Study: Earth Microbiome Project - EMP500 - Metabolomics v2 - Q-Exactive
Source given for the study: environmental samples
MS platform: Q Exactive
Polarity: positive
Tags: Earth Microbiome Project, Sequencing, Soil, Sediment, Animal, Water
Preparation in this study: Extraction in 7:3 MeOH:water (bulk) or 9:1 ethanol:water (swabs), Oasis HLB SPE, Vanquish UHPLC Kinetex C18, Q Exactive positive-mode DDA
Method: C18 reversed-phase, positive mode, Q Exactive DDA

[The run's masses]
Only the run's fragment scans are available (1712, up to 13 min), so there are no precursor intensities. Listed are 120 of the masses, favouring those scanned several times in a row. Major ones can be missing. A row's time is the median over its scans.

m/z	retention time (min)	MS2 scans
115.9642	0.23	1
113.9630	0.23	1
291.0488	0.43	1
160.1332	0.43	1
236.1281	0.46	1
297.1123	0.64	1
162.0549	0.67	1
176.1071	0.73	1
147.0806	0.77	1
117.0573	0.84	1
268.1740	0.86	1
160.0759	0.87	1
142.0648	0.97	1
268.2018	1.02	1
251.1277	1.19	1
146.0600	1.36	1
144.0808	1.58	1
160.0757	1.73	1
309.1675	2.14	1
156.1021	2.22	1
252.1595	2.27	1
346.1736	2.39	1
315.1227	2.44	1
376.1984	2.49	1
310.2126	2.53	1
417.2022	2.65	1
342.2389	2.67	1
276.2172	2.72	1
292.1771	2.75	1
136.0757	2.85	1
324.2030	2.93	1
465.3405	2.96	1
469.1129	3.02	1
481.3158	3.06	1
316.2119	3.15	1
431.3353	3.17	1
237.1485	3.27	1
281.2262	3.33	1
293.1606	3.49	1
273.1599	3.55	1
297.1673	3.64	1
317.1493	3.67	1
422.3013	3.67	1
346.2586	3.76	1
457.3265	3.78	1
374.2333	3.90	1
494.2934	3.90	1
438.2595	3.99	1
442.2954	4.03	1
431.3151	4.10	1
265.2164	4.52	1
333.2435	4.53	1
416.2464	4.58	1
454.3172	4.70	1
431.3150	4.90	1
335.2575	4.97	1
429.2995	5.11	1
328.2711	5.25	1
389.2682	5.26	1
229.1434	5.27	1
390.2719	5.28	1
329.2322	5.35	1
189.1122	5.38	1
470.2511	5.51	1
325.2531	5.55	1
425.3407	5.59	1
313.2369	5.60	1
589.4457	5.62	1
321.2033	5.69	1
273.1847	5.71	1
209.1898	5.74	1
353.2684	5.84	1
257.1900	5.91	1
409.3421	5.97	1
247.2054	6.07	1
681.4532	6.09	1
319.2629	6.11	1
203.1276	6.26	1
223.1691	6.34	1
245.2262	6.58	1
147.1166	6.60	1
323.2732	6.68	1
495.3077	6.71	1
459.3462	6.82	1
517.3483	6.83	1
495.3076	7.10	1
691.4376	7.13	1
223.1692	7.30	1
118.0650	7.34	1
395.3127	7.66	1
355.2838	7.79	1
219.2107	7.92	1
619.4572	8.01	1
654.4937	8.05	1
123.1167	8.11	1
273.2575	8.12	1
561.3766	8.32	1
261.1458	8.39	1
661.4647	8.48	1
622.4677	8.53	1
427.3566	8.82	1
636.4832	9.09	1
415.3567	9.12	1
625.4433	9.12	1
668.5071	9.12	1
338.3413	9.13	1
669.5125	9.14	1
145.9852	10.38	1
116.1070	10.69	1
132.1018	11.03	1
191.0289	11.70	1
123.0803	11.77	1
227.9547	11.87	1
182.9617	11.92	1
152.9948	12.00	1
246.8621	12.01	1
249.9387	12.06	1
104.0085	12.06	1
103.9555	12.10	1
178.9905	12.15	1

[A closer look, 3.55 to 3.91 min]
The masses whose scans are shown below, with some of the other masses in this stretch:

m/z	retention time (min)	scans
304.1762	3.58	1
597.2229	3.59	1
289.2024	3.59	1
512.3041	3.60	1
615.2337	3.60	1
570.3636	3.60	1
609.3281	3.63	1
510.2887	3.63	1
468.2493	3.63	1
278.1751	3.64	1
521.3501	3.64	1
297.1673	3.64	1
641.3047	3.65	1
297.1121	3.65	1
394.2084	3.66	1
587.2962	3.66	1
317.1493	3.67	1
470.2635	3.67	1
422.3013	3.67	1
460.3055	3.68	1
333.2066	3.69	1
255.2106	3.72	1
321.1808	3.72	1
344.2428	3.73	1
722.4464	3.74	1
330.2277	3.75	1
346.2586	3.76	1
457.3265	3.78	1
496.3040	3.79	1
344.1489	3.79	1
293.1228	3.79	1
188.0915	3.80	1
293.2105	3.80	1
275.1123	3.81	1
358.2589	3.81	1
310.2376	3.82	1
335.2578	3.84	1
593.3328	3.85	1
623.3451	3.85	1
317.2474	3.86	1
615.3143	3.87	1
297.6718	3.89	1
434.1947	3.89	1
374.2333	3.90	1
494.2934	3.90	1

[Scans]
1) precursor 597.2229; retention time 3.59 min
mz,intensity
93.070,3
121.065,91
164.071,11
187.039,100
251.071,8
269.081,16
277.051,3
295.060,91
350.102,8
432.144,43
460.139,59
[M+H]+ of C34H32N2O8; best candidate, uncertain: Cannabisin B, O=C(NCCc1ccc(O)cc1)C1=Cc2cc(O)c(O)cc2C(c2ccc(O)c(O)c2)C1C(=O)NCCc1ccc(O)cc1. Confidence 0.53.
Candidates for C34H32N2O8 [M+H]+, with the chance of each:
  0.53 Cannabisin B, O=C(NCCc1ccc(O)cc1)C1=Cc2cc(O)c(O)cc2C(c2ccc(O)c(O)c2)C1C(=O)NCCc1ccc(O)cc1
  0.05 O=C(C=C1c2ccc(O)c(O)c2C(c2ccc(O)c(O)c2)C1C(=O)NCCc1ccc(O)cc1)NCCc1ccc(O)cc1
  0.04 O=C(C=C1c2cc(O)c(O)cc2C(c2ccc(O)c(O)c2)C1C(=O)NCCc1ccc(O)cc1)NCCc1ccc(O)cc1
  0.03 O=C(NCCc1ccc(O)cc1)C1C(=Cc2ccc(O)c(O)c2)C(=O)N(CCc2ccc(O)cc2)C1c1ccc(O)c(O)c1
  0.35 none of these
Fragment ions:
  121.065 = C8H9O+
  164.071 = C9H10NO2+
  187.039 = C11H7O3+
  251.071 = C16H11O3+
  269.081 = C16H13O4+
  295.060 = C17H11O5+
  350.102 = C20H16NO5+
  432.144 = C25H22NO6+
  460.139 = C26H22NO7+

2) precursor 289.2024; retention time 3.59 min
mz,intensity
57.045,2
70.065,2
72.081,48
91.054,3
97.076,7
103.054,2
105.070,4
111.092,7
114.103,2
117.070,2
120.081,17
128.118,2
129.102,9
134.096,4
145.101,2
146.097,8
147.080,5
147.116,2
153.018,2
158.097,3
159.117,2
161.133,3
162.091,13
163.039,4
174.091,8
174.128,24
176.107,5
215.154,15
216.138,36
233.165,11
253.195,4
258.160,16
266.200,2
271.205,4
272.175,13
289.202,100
Level 4: C16H24N4O | [M+H]+.
Fragment ions:
  70.065 = C4H8N+
  72.081 = C4H10N+
  91.054 = C7H7+
  97.076 = C5H9N2+
  103.054 = C8H7+
  105.070 = C8H9+
  111.092 = C6H11N2+
  117.070 = C9H9+
  120.081 = C8H10N+
  129.102 = C6H13N2O+
  134.096 = C9H12N+
  146.097 = C10H12N+
  147.080 = C10H11O+
  158.097 = C11H12N+
  161.133 = C12H17+
  162.091 = C10H12NO+
  174.091 = C11H12NO+
  174.128 = C12H16N+
  176.107 = C11H14NO+
  215.154 = C14H19N2+
  216.138 = C14H18NO+
  233.165 = C14H21N2O+
  258.160 = C15H20N3O+
  272.175 = C16H22N3O+
  289.202 = precursor

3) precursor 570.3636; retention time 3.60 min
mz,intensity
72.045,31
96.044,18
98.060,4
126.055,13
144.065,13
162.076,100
Composition C30H52NO9+; not identified further. Confidence 0.96. Class: Steroids and steroid derivatives.
Fragment ions:
  72.045 = C3H6NO+
  96.044 = C5H6NO+
  126.055 = C6H8NO2+
  144.065 = C6H10NO3+
  162.076 = C6H12NO4+

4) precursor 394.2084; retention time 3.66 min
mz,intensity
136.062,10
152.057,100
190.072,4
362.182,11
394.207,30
Ion C18H28N5O5+, likely [M+H]+ of C18H27N5O5; structure open. Confidence 0.96.
Candidates for C18H27N5O5 [M+H]+, with the chance of each:
  0.15 CCCCCCCC(=O)Nc1nc2c(ncn2C2CC(O)C(CO)O2)c(=O)[nH]1 (in silico)
  0.04 CCCCCCCC(=O)C1(n2cnc3c(=O)[nH]c(N)nc32)CC(O)C(CO)O1
  0.04 Nc1nc2c(ncn2CCC(CO)(CO)COC(=O)C2CCCCC2)c(=O)[nH]1
  0.77 none of these
Fragment ions:
  136.062 = C5H6N5+
  152.057 = C5H6N5O+
  362.182 = C17H24N5O4+
  394.207 = precursor

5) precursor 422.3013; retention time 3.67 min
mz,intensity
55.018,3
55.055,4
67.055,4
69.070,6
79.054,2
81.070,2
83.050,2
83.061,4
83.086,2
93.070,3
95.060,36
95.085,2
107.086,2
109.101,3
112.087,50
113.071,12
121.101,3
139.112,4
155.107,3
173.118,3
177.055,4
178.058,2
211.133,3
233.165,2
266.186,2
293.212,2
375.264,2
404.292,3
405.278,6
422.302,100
Composition C23H40N3O4+; not identified further. Confidence 0.97.
Fragment ions:
  55.018 = C3H3O+
  55.055 = C4H7+
  67.055 = C5H7+
  69.070 = C5H9+
  81.070 = C6H9+
  83.050 = C5H7O+
  83.061 = C4H7N2+
  93.070 = C7H9+
  95.060 = C5H7N2+
  95.085 = C7H11+
  109.101 = C8H13+
  112.087 = C5H10N3+
  113.071 = C5H9N2O+
  139.112 = C9H15O+
  155.107 = C9H15O2+
  173.118 = C9H17O3+
  177.055 = C10H9O3+
  211.133 = C12H19O3+
  422.302 = precursor

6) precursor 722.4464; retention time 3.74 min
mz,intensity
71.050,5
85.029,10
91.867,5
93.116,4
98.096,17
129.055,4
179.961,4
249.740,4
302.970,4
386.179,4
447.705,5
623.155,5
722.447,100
Best ion formula, uncertain: C39H64NO11+. Confidence 0.76.
Candidates, with the chance of each:
  0.22 beta2-Solanine, CC1CCC2C(C)C3C(CC4C5CC=C6CC(OC7OC(CO)C(O)C(OC8OC(CO)C(O)C(O)C8O)C7O)CCC6(C)C5CCC43C)N2C1 as [M+H]+
  0.05 CC1CCC2(OC1)OC1CC3C4CC=C5CC(OC6OC7COC(C6O)C7OC6OC(C)C(O)C(O)C6O)CCC5(C)C4CCC3(C)C1C2C as [M+NH4]+
  0.73 none of these
Fragment ions:
  71.050 = C4H7O+
  85.029 = C4H5O2+
  98.096 = C6H12N+
  129.055 = C6H9O3+
  386.179 = C18H28NO8+
  722.447 = precursor

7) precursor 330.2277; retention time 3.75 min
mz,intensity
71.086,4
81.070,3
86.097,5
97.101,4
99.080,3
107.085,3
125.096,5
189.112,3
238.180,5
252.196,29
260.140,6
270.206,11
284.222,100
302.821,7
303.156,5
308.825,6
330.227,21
Ion C17H32NO5+, likely [M+H]+ of C17H31NO5; structure open. Confidence 0.93.
Fragment ions:
  71.086 = C5H11+
  86.097 = C5H12N+
  125.096 = C8H13O+
  238.180 = C14H24NO2+
  252.196 = C15H26NO2+
  270.206 = C15H28NO3+
  284.222 = C16H30NO3+
  330.227 = precursor

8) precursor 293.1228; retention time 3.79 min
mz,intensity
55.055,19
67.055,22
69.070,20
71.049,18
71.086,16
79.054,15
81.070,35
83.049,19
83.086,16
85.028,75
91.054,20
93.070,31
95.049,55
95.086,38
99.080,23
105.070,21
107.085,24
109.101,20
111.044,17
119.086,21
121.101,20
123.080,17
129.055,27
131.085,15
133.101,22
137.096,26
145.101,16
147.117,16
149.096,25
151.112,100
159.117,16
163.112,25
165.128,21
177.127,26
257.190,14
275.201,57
Composition C12H21O8+; not identified further. This ion alone may not settle the call. Confidence 0.91.
Fragment ions:
  55.055 = C4H7+
  67.055 = C5H7+
  69.070 = C5H9+
  71.049 = C4H7O+
  71.086 = C5H11+
  79.054 = C6H7+
  81.070 = C6H9+
  83.049 = C5H7O+
  83.086 = C6H11+
  85.028 = C4H5O2+
  91.054 = C7H7+
  93.070 = C7H9+
  95.049 = C6H7O+
  95.086 = C7H11+
  99.080 = C6H11O+
  105.070 = C8H9+
  107.085 = C8H11+
  109.101 = C8H13+
  111.044 = C6H7O2+
  119.086 = C9H11+
  123.080 = C8H11O+
  129.055 = C6H9O3+
  131.085 = C10H11+
  137.096 = C9H13O+
  145.101 = C11H13+
  149.096 = C10H13O+
  151.112 = C10H15O+
  163.112 = C11H15O+

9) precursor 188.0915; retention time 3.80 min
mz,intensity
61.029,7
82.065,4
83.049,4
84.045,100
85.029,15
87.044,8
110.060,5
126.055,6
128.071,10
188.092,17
Composition C8H14NO4+; not identified further. Confidence 1.00.
Fragment ions:
  61.029 = C2H5O2+
  82.065 = C5H8N+
  83.049 = C5H7O+
  84.045 = C4H6NO+
  85.029 = C4H5O2+
  87.044 = C4H7O2+
  110.060 = C6H8NO+
  126.055 = C6H8NO2+
  128.071 = C6H10NO2+
  188.092 = precursor

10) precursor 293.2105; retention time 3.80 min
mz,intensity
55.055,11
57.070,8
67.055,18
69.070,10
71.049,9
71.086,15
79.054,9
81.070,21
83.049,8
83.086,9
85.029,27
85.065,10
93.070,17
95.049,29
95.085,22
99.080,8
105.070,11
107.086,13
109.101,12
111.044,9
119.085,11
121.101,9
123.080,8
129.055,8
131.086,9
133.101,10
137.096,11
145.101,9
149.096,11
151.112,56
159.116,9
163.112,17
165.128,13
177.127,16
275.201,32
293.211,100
Composition C18H29O3+; not identified further. Confidence 1.00.
Fragment ions:
  55.055 = C4H7+
  57.070 = C4H9+
  67.055 = C5H7+
  69.070 = C5H9+
  71.049 = C4H7O+
  71.086 = C5H11+
  79.054 = C6H7+
  81.070 = C6H9+
  83.049 = C5H7O+
  83.086 = C6H11+
  85.029 = C4H5O2+
  85.065 = C5H9O+
  93.070 = C7H9+
  95.049 = C6H7O+
  95.085 = C7H11+
  99.080 = C6H11O+
  105.070 = C8H9+
  107.086 = C8H11+
  109.101 = C8H13+
  111.044 = C6H7O2+
  119.085 = C9H11+
  123.080 = C8H11O+
  129.055 = C6H9O3+
  131.086 = C10H11+
  137.096 = C9H13O+
  145.101 = C11H13+
  149.096 = C10H13O+
  151.112 = C10H15O+
  159.116 = C12H15+
  163.112 = C11H15O+
  165.128 = C11H17O+
  177.127 = C12H17O+
  275.201 = C18H27O2+
  293.211 = precursor

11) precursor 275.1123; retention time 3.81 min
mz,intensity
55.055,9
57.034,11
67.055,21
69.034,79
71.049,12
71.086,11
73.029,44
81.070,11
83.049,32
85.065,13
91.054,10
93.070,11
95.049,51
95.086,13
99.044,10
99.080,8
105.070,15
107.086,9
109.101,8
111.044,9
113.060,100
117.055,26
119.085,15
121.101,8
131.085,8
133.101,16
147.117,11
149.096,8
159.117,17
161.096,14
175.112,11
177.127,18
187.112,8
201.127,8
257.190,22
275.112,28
Composition C12H19O7+; not identified further. Confidence 0.96.
Fragment ions:
  55.055 = C4H7+
  57.034 = C3H5O+
  67.055 = C5H7+
  69.034 = C4H5O+
  71.049 = C4H7O+
  71.086 = C5H11+
  73.029 = C3H5O2+
  81.070 = C6H9+
  83.049 = C5H7O+
  85.065 = C5H9O+
  91.054 = C7H7+
  93.070 = C7H9+
  95.049 = C6H7O+
  95.086 = C7H11+
  99.044 = C5H7O2+
  99.080 = C6H11O+
  105.070 = C8H9+
  107.086 = C8H11+
  109.101 = C8H13+
  111.044 = C6H7O2+
  113.060 = C6H9O2+
  117.055 = C5H9O3+
  119.085 = C9H11+
  131.085 = C10H11+
  149.096 = C10H13O+
  161.096 = C11H13O+
  275.112 = precursor

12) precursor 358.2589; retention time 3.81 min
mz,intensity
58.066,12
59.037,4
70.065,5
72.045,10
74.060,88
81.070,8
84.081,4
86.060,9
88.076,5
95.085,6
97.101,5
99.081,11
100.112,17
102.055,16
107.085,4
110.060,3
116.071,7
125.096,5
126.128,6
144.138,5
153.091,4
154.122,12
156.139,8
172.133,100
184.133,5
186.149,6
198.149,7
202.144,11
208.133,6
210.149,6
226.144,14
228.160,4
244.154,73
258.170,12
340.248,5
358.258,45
Best ion formula, uncertain: C19H36NO5+. Confidence 0.83.
Candidates for C19H35NO5 [M+H]+, with the chance of each:
  0.10 CC(CCCC(O)C=CC(=O)O)COC1CC(C)(C)N(O)C(C)(C)C1
  0.05 CCC(C)(C)C(=O)OCCCC(=O)OC1CC(C)(C)N(O)C(C)(C)C1
  0.85 none of these
Fragment ions:
  58.066 = C3H8N+
  70.065 = C4H8N+
  72.045 = C3H6NO+
  74.060 = C3H8NO+
  81.070 = C6H9+
  86.060 = C4H8NO+
  88.076 = C4H10NO+
  95.085 = C7H11+
  97.101 = C7H13+
  99.081 = C6H11O+
  100.112 = C6H14N+
  102.055 = C4H8NO2+
  107.085 = C8H11+
  116.071 = C5H10NO2+
  125.096 = C8H13O+
  126.128 = C8H16N+
  144.138 = C8H18NO+
  153.091 = C9H13O2+
  154.122 = C9H16NO+
  156.139 = C9H18NO+
  172.133 = C9H18NO2+
  184.133 = C10H18NO2+
  186.149 = C10H20NO2+
  198.149 = C11H20NO2+
  202.144 = C10H20NO3+
  210.149 = C12H20NO2+
  226.144 = C12H20NO3+
  244.154 = C12H22NO4+
  258.170 = C13H24NO4+
  340.248 = C19H34NO4+
  358.258 = precursor

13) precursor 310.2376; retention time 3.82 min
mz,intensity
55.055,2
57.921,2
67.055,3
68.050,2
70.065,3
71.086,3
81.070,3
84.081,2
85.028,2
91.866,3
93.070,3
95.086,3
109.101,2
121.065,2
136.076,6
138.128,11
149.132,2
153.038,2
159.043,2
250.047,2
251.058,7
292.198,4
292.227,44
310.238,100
Composition C18H32NO3+; not identified further. Confidence 0.98.
Fragment ions:
  67.055 = C5H7+
  68.050 = C4H6N+
  70.065 = C4H8N+
  71.086 = C5H11+
  81.070 = C6H9+
  84.081 = C5H10N+
  85.028 = C4H5O2+
  93.070 = C7H9+
  95.086 = C7H11+
  109.101 = C8H13+
  121.065 = C8H9O+
  136.076 = C8H10NO+
  138.128 = C9H16N+
  149.132 = C11H17+
  292.227 = C18H30NO2+
  310.238 = precursor

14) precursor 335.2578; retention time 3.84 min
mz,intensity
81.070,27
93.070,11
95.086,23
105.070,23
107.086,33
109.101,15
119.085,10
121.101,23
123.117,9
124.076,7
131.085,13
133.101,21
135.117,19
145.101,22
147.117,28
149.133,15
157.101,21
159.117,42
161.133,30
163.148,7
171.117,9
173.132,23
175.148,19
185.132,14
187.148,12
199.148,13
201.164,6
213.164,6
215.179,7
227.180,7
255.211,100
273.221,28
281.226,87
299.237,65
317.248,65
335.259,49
[M+H]+ of C21H34O3. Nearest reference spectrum 11-Keto-pregnanediol, CC(O)C1CCC2C3CCC4CC(O)CCC4(C)C3C(=O)CC12C; the fit is partial, so an isomer is as likely.
Fragment ions:
  95.086 = C7H11+
  105.070 = C8H9+
  107.086 = C8H11+
  109.101 = C8H13+
  119.085 = C9H11+
  123.117 = C9H15+
  131.085 = C10H11+
  145.101 = C11H13+
  149.133 = C11H17+
  157.101 = C12H13+
  159.117 = C12H15+
  161.133 = C12H17+
  171.117 = C13H15+
  173.132 = C13H17+
  175.148 = C13H19+
  187.148 = C14H19+
  201.164 = C15H21+
  215.179 = C16H23+
  255.211 = C19H27+
  281.226 = C21H29+
  299.237 = C21H31O+
  317.248 = C21H33O2+
  335.259 = precursor

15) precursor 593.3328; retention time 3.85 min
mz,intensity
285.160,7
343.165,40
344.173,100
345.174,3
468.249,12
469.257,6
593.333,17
Ion C33H45N4O6+, likely [M+H]+ of C33H44N4O6; structure open. Confidence 0.74. Class: Tetrapyrroles and derivatives.
Candidates for C33H44N4O6 [M+H]+, with the chance of each:
  0.16 CCC1=C(C)C(Cc2[nH]c(C=C3N=C(CC4NC(=O)C(C)C4CC)C(C)=C3CCC(=O)O)c(CCC(=O)O)c2C)NC1=O (in silico)
  0.84 none of these
Fragment ions:
  285.160 = C17H21N2O2+
  343.165 = C19H23N2O4+
  344.173 = C19H24N2O4+•
  468.249 = C26H34N3O5+
  593.333 = precursor

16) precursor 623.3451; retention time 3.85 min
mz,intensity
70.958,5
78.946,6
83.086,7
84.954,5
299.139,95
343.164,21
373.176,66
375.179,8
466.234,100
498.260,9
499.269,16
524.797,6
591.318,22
Ion C34H47N4O7+, likely [M+H]+ of C34H46N4O7; structure open. This scan alone may not settle the call. Confidence 0.75.
Fragment ions:
  83.086 = C6H11+
  299.139 = C17H19N2O3+
  343.164 = C19H23N2O4+
  373.176 = C20H25N2O5+
  466.234 = C26H32N3O5+
  498.260 = C27H36N3O6+
  499.269 = C29H39O7+
  591.318 = C33H43N4O6+

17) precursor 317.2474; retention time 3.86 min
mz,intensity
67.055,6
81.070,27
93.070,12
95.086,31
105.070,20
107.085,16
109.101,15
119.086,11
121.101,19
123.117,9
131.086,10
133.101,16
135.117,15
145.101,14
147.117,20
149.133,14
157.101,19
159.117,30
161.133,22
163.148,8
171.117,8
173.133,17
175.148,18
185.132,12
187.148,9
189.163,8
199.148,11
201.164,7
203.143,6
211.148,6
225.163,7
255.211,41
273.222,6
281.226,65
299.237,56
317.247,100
Composition C21H33O2+; not identified further. Confidence 1.00. Class: Steroids and steroid derivatives.
Fragment ions:
  67.055 = C5H7+
  81.070 = C6H9+
  93.070 = C7H9+
  95.086 = C7H11+
  105.070 = C8H9+
  107.085 = C8H11+
  109.101 = C8H13+
  119.086 = C9H11+
  123.117 = C9H15+
  131.086 = C10H11+
  145.101 = C11H13+
  149.133 = C11H17+
  157.101 = C12H13+
  159.117 = C12H15+
  161.133 = C12H17+
  163.148 = C12H19+
  171.117 = C13H15+
  173.133 = C13H17+
  175.148 = C13H19+
  185.132 = C14H17+
  187.148 = C14H19+
  189.163 = C14H21+
  199.148 = C15H19+
  201.164 = C15H21+
  203.143 = C14H19O+
  255.211 = C19H27+
  273.222 = C19H29O+
  281.226 = C21H29+
  299.237 = C21H31O+
  317.247 = precursor

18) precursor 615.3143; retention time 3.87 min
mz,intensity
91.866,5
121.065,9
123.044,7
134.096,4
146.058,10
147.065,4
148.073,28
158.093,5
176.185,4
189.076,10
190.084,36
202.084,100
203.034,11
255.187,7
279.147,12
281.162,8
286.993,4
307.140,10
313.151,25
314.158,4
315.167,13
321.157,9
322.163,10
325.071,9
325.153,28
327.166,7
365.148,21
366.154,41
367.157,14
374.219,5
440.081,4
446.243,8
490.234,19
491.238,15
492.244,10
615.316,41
Elutes with scan 15, and the two masses fit one molecule, C33H44N4O6, as [M+H]+ there and [M+Na]+ here. [M+Na]+ of C33H44N4O6; best candidate, uncertain: Urobilinogen, CCC1=C(C)C(Cc2[nH]c(Cc3[nH]c(CC4NC(=O)C(C)=C4CC)c(C)c3CCC(=O)O)c(CCC(=O)O)c2C)NC1=O. Confidence 0.62.
Candidates for C33H44N4O6 [M+Na]+, with the chance of each:
  0.62 Urobilinogen, CCC1=C(C)C(Cc2[nH]c(Cc3[nH]c(CC4NC(=O)C(C)=C4CC)c(C)c3CCC(=O)O)c(CCC(=O)O)c2C)NC1=O
  0.04 CCC1=C(C)C(Cc2[nH]c(Cc3[nH]c(CC4NC(=O)C(CC)=C4C)c(C)c3CCC(=O)O)c(CCC(=O)O)c2C)NC1=O
  0.34 none of these
Fragment ions:
  121.065 = C8H9O+
  123.044 = C7H7O2+
  134.096 = C9H12N+
  146.058 = C7H9NNaO+
  148.073 = C7H11NNaO+
  189.076 = C8H13O5+
  190.084 = C9H13NNaO2+
  202.084 = C10H13NNaO2+
  203.034 = C11H7O4+
  279.147 = C16H20N2NaO+
  281.162 = C16H22N2NaO+
  307.140 = C14H19N4O4+
  321.157 = C18H22N2NaO2+
  322.163 = C15H22N4O4+•
  325.071 = C18H13O6+
  325.153 = C17H22N2NaO3+
  327.166 = C14H23N4O5+
  365.148 = C21H21N2O4+
  446.243 = C27H32N3O3+
  491.238 = C26H34N3NaO5+•
  615.316 = precursor

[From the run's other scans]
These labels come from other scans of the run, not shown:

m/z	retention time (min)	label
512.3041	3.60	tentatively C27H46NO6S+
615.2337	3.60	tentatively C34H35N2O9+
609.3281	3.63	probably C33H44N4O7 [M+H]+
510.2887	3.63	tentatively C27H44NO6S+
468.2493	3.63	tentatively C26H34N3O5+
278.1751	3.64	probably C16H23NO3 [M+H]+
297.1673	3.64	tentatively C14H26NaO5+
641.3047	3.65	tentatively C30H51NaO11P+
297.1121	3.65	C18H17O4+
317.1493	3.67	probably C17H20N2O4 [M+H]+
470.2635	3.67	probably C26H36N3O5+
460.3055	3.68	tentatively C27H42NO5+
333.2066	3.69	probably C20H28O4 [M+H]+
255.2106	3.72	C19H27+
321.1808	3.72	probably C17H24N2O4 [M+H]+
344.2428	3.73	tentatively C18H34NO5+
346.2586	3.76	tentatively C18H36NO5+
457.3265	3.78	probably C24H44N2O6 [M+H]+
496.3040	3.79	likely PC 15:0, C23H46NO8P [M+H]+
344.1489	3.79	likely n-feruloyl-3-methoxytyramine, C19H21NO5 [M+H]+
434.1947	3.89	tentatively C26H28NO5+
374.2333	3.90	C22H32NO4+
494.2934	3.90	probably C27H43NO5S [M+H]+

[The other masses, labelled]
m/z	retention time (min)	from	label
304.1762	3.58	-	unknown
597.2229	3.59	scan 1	tentatively Cannabisin B, C34H32N2O8 [M+H]+
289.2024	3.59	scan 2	probably C16H24N4O [M+H]+
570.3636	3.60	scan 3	C30H52NO9+
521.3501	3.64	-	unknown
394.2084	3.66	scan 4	probably C18H27N5O5 [M+H]+
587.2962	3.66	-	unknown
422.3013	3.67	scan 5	C23H40N3O4+
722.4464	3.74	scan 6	tentatively C39H64NO11+
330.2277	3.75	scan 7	probably C17H31NO5 [M+H]+
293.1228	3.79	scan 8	probably C12H21O8+
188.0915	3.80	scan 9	C8H14NO4+
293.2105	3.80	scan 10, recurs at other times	C18H29O3+ (perhaps background, or a peak's tail)
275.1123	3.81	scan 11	C12H19O7+
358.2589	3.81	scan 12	tentatively C19H36NO5+
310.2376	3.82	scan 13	C18H32NO3+
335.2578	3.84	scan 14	tentatively 11-Keto-pregnanediol or an isomer, C21H34O3 [M+H]+
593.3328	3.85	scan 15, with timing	probably [M+H]+ of the molecule that gives 615.3143 (tentatively Urobilinogen)
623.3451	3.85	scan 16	probably C34H46N4O7 [M+H]+
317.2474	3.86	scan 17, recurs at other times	C21H33O2+ (perhaps background, or a peak's tail)
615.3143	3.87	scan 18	tentatively Urobilinogen, C33H44N4O6 [M+Na]+
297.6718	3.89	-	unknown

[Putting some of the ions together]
- At 3.87 min, 2 masses probably come from one molecule, tentatively Urobilinogen (C33H44N4O6): 615.3143 [M+Na]+ and 593.3328 [M+H]+.